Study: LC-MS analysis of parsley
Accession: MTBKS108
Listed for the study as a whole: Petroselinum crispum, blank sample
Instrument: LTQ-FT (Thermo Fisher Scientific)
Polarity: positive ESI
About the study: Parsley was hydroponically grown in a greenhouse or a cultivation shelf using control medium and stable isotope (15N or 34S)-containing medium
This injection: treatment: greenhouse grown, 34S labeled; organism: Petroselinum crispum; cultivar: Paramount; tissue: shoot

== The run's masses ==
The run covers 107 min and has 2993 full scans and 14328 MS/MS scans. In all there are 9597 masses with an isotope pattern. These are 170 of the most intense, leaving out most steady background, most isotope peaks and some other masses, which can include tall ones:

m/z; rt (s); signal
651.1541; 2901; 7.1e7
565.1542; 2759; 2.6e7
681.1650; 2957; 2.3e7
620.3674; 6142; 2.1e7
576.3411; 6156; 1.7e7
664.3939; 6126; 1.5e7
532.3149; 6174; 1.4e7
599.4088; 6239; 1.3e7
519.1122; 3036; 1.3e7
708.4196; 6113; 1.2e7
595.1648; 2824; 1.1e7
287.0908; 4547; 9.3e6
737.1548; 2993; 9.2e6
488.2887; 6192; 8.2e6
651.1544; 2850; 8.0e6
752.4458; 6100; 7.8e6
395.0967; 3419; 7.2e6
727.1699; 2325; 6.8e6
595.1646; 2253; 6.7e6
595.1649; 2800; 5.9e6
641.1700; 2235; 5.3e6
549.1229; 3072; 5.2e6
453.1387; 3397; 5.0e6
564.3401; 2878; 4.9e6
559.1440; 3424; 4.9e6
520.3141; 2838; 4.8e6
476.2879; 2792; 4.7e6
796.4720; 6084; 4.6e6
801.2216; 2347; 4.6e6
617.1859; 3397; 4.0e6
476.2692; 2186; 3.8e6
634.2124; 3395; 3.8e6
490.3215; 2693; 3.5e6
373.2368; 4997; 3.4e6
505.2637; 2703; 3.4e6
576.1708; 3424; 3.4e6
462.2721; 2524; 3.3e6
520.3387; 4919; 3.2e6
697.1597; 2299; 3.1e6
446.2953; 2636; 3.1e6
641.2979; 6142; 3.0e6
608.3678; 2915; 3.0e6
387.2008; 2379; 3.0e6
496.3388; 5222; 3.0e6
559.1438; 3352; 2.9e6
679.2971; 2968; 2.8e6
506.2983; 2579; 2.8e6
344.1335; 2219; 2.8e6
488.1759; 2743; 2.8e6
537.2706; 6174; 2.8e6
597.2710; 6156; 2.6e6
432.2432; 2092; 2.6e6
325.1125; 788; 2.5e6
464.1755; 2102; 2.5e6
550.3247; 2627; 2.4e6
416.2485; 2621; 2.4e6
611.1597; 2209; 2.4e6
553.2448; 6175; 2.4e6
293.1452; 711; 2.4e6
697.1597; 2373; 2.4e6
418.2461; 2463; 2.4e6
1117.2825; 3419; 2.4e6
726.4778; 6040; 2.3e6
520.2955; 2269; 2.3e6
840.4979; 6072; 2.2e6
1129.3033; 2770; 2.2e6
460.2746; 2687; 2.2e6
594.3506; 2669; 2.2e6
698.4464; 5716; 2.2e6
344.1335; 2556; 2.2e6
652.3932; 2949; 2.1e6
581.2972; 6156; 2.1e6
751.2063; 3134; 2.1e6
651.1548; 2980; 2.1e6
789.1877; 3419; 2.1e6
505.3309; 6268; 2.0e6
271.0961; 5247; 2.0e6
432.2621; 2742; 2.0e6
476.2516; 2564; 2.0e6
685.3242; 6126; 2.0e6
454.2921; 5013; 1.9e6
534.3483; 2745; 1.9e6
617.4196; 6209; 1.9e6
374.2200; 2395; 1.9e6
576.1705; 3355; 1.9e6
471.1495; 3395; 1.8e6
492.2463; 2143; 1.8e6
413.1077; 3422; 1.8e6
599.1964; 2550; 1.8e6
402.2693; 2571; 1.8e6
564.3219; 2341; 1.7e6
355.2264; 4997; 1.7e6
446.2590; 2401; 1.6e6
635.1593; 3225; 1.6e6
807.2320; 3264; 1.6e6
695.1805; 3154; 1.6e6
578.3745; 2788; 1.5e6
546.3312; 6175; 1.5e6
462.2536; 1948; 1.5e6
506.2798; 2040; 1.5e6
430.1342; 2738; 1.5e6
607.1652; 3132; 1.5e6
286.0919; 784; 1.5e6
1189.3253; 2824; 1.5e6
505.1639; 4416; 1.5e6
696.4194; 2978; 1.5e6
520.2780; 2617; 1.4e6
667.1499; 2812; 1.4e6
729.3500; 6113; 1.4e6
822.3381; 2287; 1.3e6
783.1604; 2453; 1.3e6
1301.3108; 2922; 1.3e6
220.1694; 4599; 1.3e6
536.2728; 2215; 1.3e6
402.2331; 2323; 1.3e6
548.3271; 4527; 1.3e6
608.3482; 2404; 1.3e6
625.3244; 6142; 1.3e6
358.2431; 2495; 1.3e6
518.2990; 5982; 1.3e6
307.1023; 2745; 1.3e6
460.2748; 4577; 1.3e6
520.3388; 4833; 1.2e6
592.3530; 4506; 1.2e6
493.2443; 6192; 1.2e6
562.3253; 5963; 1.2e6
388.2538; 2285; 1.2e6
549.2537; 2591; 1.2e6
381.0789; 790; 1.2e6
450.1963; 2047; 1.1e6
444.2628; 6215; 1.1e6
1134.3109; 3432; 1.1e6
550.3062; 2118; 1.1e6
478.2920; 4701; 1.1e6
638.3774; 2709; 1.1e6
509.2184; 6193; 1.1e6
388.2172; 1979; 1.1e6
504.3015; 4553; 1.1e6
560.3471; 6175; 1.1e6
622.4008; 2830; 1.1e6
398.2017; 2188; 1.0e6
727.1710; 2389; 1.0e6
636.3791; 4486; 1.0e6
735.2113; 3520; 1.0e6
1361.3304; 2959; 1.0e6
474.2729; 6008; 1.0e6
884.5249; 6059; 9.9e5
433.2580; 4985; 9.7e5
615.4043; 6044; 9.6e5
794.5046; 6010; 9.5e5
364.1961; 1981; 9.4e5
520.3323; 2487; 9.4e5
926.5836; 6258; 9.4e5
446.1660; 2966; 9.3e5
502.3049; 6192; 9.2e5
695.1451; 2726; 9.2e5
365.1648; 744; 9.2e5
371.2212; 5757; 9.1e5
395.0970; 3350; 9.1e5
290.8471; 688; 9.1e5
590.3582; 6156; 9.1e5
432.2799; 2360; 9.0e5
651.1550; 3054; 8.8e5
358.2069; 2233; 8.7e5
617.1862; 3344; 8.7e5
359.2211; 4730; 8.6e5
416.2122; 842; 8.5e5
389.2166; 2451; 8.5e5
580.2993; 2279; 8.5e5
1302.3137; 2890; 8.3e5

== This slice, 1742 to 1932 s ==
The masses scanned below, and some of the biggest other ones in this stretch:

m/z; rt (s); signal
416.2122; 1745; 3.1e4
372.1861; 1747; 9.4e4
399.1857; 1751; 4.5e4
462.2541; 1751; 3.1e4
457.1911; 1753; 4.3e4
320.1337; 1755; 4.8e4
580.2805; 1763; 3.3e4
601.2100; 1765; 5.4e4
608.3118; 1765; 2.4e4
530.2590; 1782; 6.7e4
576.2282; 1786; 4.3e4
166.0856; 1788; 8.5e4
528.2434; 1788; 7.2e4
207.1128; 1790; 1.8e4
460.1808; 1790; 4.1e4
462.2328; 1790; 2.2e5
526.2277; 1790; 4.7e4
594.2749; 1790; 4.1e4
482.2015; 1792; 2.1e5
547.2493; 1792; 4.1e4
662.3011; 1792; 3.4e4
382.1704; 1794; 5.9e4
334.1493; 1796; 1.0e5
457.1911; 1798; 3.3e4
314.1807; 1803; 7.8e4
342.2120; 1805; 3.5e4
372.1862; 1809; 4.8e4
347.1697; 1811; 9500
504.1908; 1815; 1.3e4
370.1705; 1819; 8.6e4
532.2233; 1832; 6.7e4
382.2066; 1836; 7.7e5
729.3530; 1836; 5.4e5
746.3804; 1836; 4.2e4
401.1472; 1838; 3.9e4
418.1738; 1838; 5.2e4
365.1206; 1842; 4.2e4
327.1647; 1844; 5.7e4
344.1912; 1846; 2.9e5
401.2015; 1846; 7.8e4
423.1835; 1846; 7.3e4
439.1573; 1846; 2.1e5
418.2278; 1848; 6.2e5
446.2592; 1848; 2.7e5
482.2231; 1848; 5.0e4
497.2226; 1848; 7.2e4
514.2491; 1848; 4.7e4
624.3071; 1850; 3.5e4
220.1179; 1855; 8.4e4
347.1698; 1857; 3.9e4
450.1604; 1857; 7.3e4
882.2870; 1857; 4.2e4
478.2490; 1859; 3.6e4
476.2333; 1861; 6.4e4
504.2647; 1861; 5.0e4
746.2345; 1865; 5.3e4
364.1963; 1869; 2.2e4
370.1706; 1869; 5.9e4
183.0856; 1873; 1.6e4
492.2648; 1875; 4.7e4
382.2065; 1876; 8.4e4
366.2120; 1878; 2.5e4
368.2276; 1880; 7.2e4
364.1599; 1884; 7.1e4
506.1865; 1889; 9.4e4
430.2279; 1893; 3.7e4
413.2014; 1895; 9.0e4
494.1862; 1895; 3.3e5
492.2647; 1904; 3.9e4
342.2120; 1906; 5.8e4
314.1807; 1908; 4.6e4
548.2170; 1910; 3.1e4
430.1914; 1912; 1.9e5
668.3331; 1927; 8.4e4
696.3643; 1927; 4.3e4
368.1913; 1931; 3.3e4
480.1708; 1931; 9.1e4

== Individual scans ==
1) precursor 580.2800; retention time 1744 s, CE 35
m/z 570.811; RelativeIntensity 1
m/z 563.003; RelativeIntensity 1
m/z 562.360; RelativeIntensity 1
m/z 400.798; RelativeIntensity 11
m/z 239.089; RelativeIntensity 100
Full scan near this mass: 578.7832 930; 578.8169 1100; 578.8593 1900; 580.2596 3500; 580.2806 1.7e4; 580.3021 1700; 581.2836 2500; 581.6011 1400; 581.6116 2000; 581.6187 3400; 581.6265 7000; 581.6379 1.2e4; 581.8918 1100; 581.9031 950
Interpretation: No confident formula. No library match.

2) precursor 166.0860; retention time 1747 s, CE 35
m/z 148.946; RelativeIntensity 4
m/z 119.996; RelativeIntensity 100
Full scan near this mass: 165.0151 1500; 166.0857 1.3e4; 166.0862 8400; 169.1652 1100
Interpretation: Tentative composition C9H12NO2+. Some main peaks are unassigned, so the spectrum may be mixed.

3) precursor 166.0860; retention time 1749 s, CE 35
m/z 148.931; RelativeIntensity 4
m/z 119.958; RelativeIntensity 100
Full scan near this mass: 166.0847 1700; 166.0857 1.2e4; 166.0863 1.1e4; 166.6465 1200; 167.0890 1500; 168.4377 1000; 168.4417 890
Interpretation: Tentative composition C9H12NO2+. Some main peaks are unassigned, so the spectrum may be mixed. The spectrum may be mixed.

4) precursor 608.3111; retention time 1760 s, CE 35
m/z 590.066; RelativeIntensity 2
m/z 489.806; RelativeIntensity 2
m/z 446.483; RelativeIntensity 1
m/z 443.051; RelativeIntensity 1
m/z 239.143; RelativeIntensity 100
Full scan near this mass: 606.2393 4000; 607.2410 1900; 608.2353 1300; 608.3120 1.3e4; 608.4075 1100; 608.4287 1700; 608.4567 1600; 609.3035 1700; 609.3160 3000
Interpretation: Ranked ion formulas (unconfirmed): C24H50NO16+, score 0.19. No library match.

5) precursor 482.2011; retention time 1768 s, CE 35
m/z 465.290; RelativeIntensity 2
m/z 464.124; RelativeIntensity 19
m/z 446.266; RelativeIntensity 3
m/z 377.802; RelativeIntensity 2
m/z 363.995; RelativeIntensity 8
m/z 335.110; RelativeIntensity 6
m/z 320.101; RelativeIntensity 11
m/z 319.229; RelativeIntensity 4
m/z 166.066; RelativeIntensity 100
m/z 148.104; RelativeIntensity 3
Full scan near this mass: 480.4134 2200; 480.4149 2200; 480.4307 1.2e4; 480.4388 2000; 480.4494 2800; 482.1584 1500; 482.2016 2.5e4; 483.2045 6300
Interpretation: No confident formula. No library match.

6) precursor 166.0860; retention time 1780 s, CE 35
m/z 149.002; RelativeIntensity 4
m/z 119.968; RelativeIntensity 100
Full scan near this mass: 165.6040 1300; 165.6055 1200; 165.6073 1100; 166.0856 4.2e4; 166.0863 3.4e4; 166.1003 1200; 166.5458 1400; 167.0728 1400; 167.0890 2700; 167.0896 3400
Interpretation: Composition C9H12NO2+; not identified further. A better scan would help confirm this. Some main peaks are unassigned, so the spectrum may be mixed. The spectrum may be mixed.

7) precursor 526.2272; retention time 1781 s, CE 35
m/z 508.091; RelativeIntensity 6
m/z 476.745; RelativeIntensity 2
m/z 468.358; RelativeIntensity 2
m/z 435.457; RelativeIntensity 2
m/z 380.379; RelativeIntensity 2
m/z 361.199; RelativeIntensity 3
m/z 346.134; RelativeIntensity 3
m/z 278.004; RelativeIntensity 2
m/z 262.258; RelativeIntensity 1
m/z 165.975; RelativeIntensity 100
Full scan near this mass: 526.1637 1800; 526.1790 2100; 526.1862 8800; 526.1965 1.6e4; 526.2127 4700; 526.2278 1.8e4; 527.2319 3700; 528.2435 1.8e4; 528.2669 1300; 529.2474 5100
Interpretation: No confident formula. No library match. The spectrum may be mixed.

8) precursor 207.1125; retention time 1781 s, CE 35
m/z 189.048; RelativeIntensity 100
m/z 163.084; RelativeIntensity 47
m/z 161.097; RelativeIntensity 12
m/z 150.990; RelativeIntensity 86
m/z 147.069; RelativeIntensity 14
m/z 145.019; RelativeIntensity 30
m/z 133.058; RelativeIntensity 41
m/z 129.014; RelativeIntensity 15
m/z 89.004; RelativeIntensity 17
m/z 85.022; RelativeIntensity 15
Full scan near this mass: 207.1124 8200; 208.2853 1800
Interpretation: Tentative composition C11H15N2O2+. This ion alone may not settle the call. Some main peaks are unassigned, so the spectrum may be mixed.

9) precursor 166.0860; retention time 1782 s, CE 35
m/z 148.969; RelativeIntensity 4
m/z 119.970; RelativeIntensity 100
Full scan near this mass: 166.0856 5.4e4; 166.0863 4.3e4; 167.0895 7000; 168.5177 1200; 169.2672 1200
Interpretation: Tentative composition C9H12NO2+. Some main peaks are unassigned, so the spectrum may be mixed.

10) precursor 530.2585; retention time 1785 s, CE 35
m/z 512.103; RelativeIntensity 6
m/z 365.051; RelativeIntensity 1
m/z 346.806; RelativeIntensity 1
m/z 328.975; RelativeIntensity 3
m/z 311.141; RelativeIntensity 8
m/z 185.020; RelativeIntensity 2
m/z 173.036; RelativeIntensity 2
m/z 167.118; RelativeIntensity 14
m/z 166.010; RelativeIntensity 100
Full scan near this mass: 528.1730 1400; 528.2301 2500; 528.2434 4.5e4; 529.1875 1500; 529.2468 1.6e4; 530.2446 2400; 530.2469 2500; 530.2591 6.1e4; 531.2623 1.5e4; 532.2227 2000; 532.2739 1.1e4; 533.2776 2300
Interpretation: No confident formula. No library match.

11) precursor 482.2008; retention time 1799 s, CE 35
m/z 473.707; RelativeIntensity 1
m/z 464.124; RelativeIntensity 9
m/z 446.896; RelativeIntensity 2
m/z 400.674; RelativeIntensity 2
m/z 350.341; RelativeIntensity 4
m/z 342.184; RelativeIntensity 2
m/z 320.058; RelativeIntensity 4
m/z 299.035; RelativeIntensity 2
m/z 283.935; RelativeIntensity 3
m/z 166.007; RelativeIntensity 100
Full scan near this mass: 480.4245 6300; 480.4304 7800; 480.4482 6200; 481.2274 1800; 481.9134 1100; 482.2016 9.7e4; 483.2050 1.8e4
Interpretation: No confident formula. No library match.

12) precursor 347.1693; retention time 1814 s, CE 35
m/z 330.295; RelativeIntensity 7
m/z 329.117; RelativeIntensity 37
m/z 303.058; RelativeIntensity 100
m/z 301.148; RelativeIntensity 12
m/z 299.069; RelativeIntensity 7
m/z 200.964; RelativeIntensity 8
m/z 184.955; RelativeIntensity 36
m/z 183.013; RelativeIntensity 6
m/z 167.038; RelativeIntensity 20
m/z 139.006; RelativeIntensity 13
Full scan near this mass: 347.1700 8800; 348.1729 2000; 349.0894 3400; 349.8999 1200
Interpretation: Tentative composition C16H27O8+. A better scan would help confirm this. Some main peaks are unassigned, so the spectrum may be mixed.

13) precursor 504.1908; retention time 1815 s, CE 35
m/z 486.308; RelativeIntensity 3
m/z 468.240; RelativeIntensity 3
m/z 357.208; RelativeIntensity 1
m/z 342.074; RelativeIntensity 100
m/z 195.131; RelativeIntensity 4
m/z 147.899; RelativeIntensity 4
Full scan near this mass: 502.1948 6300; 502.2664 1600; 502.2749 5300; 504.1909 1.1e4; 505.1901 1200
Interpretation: Ranked ion formulas (unconfirmed): C22H36NO8P2+, score 0.47. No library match.

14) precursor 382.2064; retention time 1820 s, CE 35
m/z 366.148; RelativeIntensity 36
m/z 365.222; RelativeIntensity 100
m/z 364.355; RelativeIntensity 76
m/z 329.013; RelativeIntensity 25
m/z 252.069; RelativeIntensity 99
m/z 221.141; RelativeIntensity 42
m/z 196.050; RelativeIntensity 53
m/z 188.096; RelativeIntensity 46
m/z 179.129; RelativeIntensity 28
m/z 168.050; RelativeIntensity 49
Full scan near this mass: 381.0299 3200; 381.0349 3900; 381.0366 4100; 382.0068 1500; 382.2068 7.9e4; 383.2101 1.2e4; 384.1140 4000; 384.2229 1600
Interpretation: Tentative composition C16H32NO9+. A better scan would help confirm this. Some main peaks are unassigned, so the spectrum may be mixed.

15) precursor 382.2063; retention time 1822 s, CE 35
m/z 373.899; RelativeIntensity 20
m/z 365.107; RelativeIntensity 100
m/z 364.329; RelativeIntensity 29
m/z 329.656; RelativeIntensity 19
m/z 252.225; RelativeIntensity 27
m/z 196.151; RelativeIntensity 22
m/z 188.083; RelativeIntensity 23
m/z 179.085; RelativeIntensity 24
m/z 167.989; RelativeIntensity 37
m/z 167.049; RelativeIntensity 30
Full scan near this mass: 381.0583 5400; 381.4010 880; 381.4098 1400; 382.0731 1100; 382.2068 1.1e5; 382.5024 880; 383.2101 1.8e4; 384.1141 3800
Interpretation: Tentative composition C16H32NO9+. A better scan would help confirm this. Some main peaks are unassigned, so the spectrum may be mixed.

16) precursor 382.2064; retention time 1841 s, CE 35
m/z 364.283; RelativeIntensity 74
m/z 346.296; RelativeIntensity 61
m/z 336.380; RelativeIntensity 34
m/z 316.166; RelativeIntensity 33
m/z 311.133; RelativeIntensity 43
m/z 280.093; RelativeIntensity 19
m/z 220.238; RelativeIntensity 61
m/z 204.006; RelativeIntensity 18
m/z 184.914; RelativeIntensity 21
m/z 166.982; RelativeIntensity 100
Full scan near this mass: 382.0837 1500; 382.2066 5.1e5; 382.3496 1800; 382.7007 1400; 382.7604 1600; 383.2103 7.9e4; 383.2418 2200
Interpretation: Tentative composition C16H32NO9+. A better scan would help confirm this. Some main peaks are unassigned, so the spectrum may be mixed.

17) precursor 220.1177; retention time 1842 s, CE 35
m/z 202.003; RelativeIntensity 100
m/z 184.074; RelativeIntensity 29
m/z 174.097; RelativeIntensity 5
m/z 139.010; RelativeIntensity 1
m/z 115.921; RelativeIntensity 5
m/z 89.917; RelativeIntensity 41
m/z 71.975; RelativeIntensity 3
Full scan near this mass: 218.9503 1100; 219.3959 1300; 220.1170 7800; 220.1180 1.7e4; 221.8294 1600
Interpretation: Tentative composition C9H18NO5+. A better scan would help confirm this. Some main peaks are unassigned, so the spectrum may be mixed.

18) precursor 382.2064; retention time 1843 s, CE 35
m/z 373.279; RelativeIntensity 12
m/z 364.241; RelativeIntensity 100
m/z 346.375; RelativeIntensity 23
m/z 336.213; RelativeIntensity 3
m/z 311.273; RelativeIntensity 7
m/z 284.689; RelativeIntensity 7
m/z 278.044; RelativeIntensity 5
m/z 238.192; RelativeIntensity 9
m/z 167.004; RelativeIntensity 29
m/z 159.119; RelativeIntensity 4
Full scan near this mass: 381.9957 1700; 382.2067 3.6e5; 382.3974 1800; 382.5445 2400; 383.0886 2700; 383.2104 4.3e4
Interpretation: Tentative composition C16H32NO9+. A better scan would help confirm this. Some main peaks are unassigned, so the spectrum may be mixed.

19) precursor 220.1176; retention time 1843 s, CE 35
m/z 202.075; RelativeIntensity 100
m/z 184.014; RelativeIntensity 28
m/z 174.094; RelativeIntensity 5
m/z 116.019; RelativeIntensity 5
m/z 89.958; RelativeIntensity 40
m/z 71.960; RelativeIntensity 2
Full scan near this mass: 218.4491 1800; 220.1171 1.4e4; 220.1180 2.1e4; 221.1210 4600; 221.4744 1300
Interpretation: Tentative composition C9H18NO5+. A better scan would help confirm this. Some main peaks are unassigned, so the spectrum may be mixed.

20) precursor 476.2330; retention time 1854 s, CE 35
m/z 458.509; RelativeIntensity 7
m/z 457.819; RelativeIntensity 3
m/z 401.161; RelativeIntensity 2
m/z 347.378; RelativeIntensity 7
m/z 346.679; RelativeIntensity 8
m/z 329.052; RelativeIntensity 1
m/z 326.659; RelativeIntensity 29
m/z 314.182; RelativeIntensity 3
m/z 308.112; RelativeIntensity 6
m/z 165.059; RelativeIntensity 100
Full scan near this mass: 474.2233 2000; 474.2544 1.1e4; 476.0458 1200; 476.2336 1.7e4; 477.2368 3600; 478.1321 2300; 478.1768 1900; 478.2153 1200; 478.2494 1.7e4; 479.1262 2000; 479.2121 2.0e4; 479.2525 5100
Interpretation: Ranked ion formulas (unconfirmed): C22H40NO6P2+, score 0.14. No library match.

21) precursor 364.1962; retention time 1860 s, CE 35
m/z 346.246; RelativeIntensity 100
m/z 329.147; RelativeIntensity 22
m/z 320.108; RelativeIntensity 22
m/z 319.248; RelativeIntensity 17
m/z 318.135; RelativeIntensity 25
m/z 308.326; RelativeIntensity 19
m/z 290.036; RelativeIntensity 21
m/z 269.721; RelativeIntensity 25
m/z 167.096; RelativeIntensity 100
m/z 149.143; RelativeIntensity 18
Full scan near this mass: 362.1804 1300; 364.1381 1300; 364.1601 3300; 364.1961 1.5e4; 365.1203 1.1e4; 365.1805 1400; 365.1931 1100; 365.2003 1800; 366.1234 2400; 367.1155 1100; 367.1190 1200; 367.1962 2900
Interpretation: Composition C16H30NO8+; not identified further. This ion alone may not settle the call. Some main peaks are unassigned, so the spectrum may be mixed.

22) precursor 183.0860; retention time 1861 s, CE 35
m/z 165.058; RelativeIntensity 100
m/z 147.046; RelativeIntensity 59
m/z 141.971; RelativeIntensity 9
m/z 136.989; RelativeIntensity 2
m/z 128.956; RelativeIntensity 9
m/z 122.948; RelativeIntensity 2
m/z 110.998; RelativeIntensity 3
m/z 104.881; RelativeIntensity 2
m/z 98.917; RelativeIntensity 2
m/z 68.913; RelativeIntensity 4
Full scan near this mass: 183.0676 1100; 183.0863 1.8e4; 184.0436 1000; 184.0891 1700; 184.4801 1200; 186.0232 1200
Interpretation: Tentative composition C6H15O6+. A better scan would help confirm this. Some main peaks are unassigned, so the spectrum may be mixed.

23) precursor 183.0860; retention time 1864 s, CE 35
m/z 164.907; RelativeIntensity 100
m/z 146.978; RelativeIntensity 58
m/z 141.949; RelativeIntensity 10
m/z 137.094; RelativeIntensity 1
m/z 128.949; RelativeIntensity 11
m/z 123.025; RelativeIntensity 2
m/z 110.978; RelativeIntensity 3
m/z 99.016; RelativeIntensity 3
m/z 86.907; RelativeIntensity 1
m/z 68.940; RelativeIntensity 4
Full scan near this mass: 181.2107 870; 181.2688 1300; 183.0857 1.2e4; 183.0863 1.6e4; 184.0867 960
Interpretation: Tentative composition C6H15O6+. A better scan would help confirm this. Some main peaks are unassigned, so the spectrum may be mixed.

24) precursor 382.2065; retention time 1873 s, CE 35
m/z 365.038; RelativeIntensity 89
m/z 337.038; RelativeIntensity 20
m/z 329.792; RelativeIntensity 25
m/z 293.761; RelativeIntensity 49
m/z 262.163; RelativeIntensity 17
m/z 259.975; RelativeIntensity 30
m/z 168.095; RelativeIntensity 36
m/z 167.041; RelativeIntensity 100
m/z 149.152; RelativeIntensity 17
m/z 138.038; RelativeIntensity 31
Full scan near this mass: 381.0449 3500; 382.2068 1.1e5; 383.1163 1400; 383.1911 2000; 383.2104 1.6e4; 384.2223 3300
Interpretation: Composition C16H32NO9+; not identified further. A better scan would help confirm this. Some main peaks are unassigned, so the spectrum may be mixed.

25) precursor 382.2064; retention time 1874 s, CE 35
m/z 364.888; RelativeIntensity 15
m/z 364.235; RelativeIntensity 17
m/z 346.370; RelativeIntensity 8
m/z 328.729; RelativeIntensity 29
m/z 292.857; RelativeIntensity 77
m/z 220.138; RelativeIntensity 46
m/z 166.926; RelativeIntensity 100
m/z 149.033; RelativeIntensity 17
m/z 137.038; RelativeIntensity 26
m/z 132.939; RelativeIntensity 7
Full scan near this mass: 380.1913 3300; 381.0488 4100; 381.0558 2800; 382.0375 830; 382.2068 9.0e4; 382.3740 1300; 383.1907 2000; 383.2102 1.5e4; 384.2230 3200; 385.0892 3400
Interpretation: Composition C16H32NO9+; not identified further. A better scan would help confirm this. Some main peaks are unassigned, so the spectrum may be mixed.

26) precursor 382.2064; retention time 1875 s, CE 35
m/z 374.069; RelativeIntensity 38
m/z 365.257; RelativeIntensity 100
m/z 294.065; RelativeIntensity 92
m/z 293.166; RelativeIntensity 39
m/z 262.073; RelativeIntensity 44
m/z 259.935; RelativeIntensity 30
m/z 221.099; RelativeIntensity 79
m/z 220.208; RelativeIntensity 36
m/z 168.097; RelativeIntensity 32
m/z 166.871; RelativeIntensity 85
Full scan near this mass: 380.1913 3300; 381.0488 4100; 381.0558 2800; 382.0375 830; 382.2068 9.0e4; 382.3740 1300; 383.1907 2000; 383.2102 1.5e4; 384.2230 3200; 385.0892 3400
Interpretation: Composition C16H32NO9+; not identified further. A better scan would help confirm this. Some main peaks are unassigned, so the spectrum may be mixed.

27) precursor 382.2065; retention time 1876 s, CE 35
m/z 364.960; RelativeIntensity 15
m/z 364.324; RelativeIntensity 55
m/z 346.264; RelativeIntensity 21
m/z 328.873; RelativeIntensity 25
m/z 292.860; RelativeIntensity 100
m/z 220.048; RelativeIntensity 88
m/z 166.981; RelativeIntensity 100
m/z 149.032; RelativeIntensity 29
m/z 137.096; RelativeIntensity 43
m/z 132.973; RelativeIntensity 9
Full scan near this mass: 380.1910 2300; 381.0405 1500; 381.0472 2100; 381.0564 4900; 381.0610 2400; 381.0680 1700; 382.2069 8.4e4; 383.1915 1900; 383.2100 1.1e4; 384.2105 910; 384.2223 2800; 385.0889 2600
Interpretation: Composition C16H32NO9+; not identified further. A better scan would help confirm this. Some main peaks are unassigned, so the spectrum may be mixed.

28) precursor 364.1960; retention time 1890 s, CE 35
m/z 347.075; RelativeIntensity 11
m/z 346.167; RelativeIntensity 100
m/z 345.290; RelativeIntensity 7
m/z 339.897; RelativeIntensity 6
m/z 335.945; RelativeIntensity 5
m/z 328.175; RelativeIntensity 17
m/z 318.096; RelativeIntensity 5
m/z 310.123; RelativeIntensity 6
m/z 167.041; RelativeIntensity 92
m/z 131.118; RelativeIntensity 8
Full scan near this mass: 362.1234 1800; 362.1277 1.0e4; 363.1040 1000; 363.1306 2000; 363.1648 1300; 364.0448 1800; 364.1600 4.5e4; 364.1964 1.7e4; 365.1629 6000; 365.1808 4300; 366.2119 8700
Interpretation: Tentative composition C16H30NO8+. This ion alone may not settle the call. Some main peaks are unassigned, so the spectrum may be mixed. The spectrum may be mixed.

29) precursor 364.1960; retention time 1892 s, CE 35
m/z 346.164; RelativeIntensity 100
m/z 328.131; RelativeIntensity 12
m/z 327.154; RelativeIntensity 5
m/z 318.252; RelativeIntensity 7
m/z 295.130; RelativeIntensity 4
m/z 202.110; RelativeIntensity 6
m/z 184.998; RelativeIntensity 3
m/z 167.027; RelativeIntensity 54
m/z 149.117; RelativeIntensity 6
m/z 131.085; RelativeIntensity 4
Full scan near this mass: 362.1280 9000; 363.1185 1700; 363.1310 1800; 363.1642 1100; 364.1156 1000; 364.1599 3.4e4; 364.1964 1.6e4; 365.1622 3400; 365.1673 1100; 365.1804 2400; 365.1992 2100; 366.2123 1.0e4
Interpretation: Tentative composition C16H30NO8+. This ion alone may not settle the call. The spectrum may be mixed.
Peak assignments: m/z 131.085 C10H11+; m/z 149.117 C7H17O3+; m/z 346.164 C16H26O8+•

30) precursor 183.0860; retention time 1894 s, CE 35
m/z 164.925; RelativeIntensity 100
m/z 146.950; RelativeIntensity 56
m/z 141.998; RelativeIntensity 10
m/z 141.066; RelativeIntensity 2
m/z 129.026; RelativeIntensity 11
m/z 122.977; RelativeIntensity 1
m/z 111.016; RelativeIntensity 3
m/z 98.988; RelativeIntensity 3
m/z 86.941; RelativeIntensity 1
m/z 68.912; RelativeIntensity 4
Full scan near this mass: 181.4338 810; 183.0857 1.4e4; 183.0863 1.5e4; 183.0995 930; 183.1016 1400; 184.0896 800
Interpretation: Tentative composition C6H15O6+. A better scan would help confirm this. Some main peaks are unassigned, so the spectrum may be mixed. The spectrum may be mixed.

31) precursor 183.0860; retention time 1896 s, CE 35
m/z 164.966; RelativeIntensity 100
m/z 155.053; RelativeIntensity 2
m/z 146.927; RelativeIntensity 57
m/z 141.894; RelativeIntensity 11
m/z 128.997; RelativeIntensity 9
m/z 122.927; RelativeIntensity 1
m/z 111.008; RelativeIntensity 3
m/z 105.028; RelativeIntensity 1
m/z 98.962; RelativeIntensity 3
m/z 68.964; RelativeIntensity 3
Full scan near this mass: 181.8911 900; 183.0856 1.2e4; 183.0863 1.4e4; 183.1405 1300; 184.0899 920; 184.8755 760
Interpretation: Tentative composition C6H15O6+. A better scan would help confirm this. Some main peaks are unassigned, so the spectrum may be mixed. The spectrum may be mixed.

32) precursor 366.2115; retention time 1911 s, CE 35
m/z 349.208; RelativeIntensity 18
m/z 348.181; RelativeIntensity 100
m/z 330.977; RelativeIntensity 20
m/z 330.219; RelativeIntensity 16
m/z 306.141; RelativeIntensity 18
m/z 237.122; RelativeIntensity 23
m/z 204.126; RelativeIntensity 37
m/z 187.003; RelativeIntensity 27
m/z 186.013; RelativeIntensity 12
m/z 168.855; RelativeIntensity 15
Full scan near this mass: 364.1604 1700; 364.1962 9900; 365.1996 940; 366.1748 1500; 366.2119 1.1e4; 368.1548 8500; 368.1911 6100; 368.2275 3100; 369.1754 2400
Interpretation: Composition C16H32NO8+; not identified further. A better scan would help confirm this.

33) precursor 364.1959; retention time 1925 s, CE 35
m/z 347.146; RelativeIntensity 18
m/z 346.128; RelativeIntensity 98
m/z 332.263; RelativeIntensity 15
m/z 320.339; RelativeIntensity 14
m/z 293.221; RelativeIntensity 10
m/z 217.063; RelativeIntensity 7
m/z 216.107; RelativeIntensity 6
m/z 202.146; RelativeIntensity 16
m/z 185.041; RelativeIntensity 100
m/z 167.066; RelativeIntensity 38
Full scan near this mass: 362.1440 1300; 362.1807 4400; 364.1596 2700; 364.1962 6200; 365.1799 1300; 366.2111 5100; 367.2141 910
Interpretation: Tentative composition C16H30NO8+. A better scan would help confirm this. Some main peaks are unassigned, so the spectrum may be mixed.

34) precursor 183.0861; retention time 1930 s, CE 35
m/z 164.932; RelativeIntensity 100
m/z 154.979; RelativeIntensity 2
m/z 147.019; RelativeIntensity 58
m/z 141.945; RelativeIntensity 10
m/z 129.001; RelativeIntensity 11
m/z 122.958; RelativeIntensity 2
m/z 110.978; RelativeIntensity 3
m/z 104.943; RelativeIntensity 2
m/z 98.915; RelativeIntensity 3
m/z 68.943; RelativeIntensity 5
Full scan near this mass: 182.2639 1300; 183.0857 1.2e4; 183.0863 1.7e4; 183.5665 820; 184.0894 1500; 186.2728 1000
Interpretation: Tentative composition C6H15O6+. Some main peaks are unassigned, so the spectrum may be mixed.

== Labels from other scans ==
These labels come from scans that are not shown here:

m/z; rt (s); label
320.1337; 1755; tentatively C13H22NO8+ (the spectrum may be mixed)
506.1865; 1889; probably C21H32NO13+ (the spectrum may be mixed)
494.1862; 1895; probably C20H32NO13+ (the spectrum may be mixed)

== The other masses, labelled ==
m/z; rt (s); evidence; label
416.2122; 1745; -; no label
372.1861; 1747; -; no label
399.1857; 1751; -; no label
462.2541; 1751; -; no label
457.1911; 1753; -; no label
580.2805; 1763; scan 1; no label
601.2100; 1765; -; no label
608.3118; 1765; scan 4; no label
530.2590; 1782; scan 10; no label
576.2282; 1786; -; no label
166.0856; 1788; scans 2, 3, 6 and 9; tentatively C9H12NO2+ (the spectrum may be mixed)
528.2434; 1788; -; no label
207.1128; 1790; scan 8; tentatively C11H15N2O2+ (the spectrum may be mixed)
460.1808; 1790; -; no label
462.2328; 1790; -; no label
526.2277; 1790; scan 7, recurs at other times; no label (perhaps background, or a peak's tail)
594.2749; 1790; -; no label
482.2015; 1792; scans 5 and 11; no label
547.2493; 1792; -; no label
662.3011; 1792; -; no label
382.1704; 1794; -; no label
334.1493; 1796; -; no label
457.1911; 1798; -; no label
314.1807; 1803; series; probably an ethoxylated polymer, one of a series with steps of C2H4O
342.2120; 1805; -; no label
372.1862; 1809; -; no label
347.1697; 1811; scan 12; tentatively C16H27O8+ (the spectrum may be mixed)
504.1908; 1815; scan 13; no label
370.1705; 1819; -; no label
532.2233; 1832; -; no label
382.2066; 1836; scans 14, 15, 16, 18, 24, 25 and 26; tentatively C16H32NO9+ (the spectrum may be mixed), which with 729.3530 and 746.3804 fits [M+NH4]+ of C16H28O9
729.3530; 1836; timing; probably [2M+H]+ of the molecule that gives 382.2066 (tentatively C16H28O9)
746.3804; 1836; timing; probably [2M+NH4]+ of the molecule that gives 382.2066 (tentatively C16H28O9)
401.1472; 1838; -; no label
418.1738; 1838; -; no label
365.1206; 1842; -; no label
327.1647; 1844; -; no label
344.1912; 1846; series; probably an ethoxylated polymer, one of a series with steps of C2H4O
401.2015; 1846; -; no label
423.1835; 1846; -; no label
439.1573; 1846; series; probably an ethoxylated polymer, one of a series with steps of C2H4O
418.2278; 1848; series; probably an ethoxylated polymer, one of a series with steps of C2H4O
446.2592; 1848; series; probably an ethoxylated polymer, one of a series with steps of C2H4O
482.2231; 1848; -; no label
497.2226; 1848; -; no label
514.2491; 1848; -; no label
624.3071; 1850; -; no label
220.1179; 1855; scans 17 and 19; tentatively C9H18NO5+ (the spectrum may be mixed)
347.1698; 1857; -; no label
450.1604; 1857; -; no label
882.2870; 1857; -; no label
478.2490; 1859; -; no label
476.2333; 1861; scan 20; no label
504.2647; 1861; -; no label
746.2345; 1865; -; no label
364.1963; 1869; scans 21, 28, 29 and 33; probably C16H30NO8+ (the spectrum may be mixed)
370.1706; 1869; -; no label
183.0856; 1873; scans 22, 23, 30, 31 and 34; tentatively C6H15O6+ (the spectrum may be mixed)
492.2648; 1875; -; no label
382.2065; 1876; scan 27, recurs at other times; probably C16H32NO9+ (the spectrum may be mixed) (perhaps background, or a peak's tail)
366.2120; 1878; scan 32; probably C16H32NO8+
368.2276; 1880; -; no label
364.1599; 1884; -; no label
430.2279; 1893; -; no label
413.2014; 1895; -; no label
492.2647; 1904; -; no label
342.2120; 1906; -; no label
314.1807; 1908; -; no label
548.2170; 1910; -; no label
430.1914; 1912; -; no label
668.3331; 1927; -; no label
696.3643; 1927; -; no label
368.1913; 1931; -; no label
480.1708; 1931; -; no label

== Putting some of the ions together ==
- At 1836 s, 3 masses probably come from one molecule, C16H28O9: 382.2066 [M+NH4]+, 729.3530 [2M+H]+ and 746.3804 [2M+NH4]+.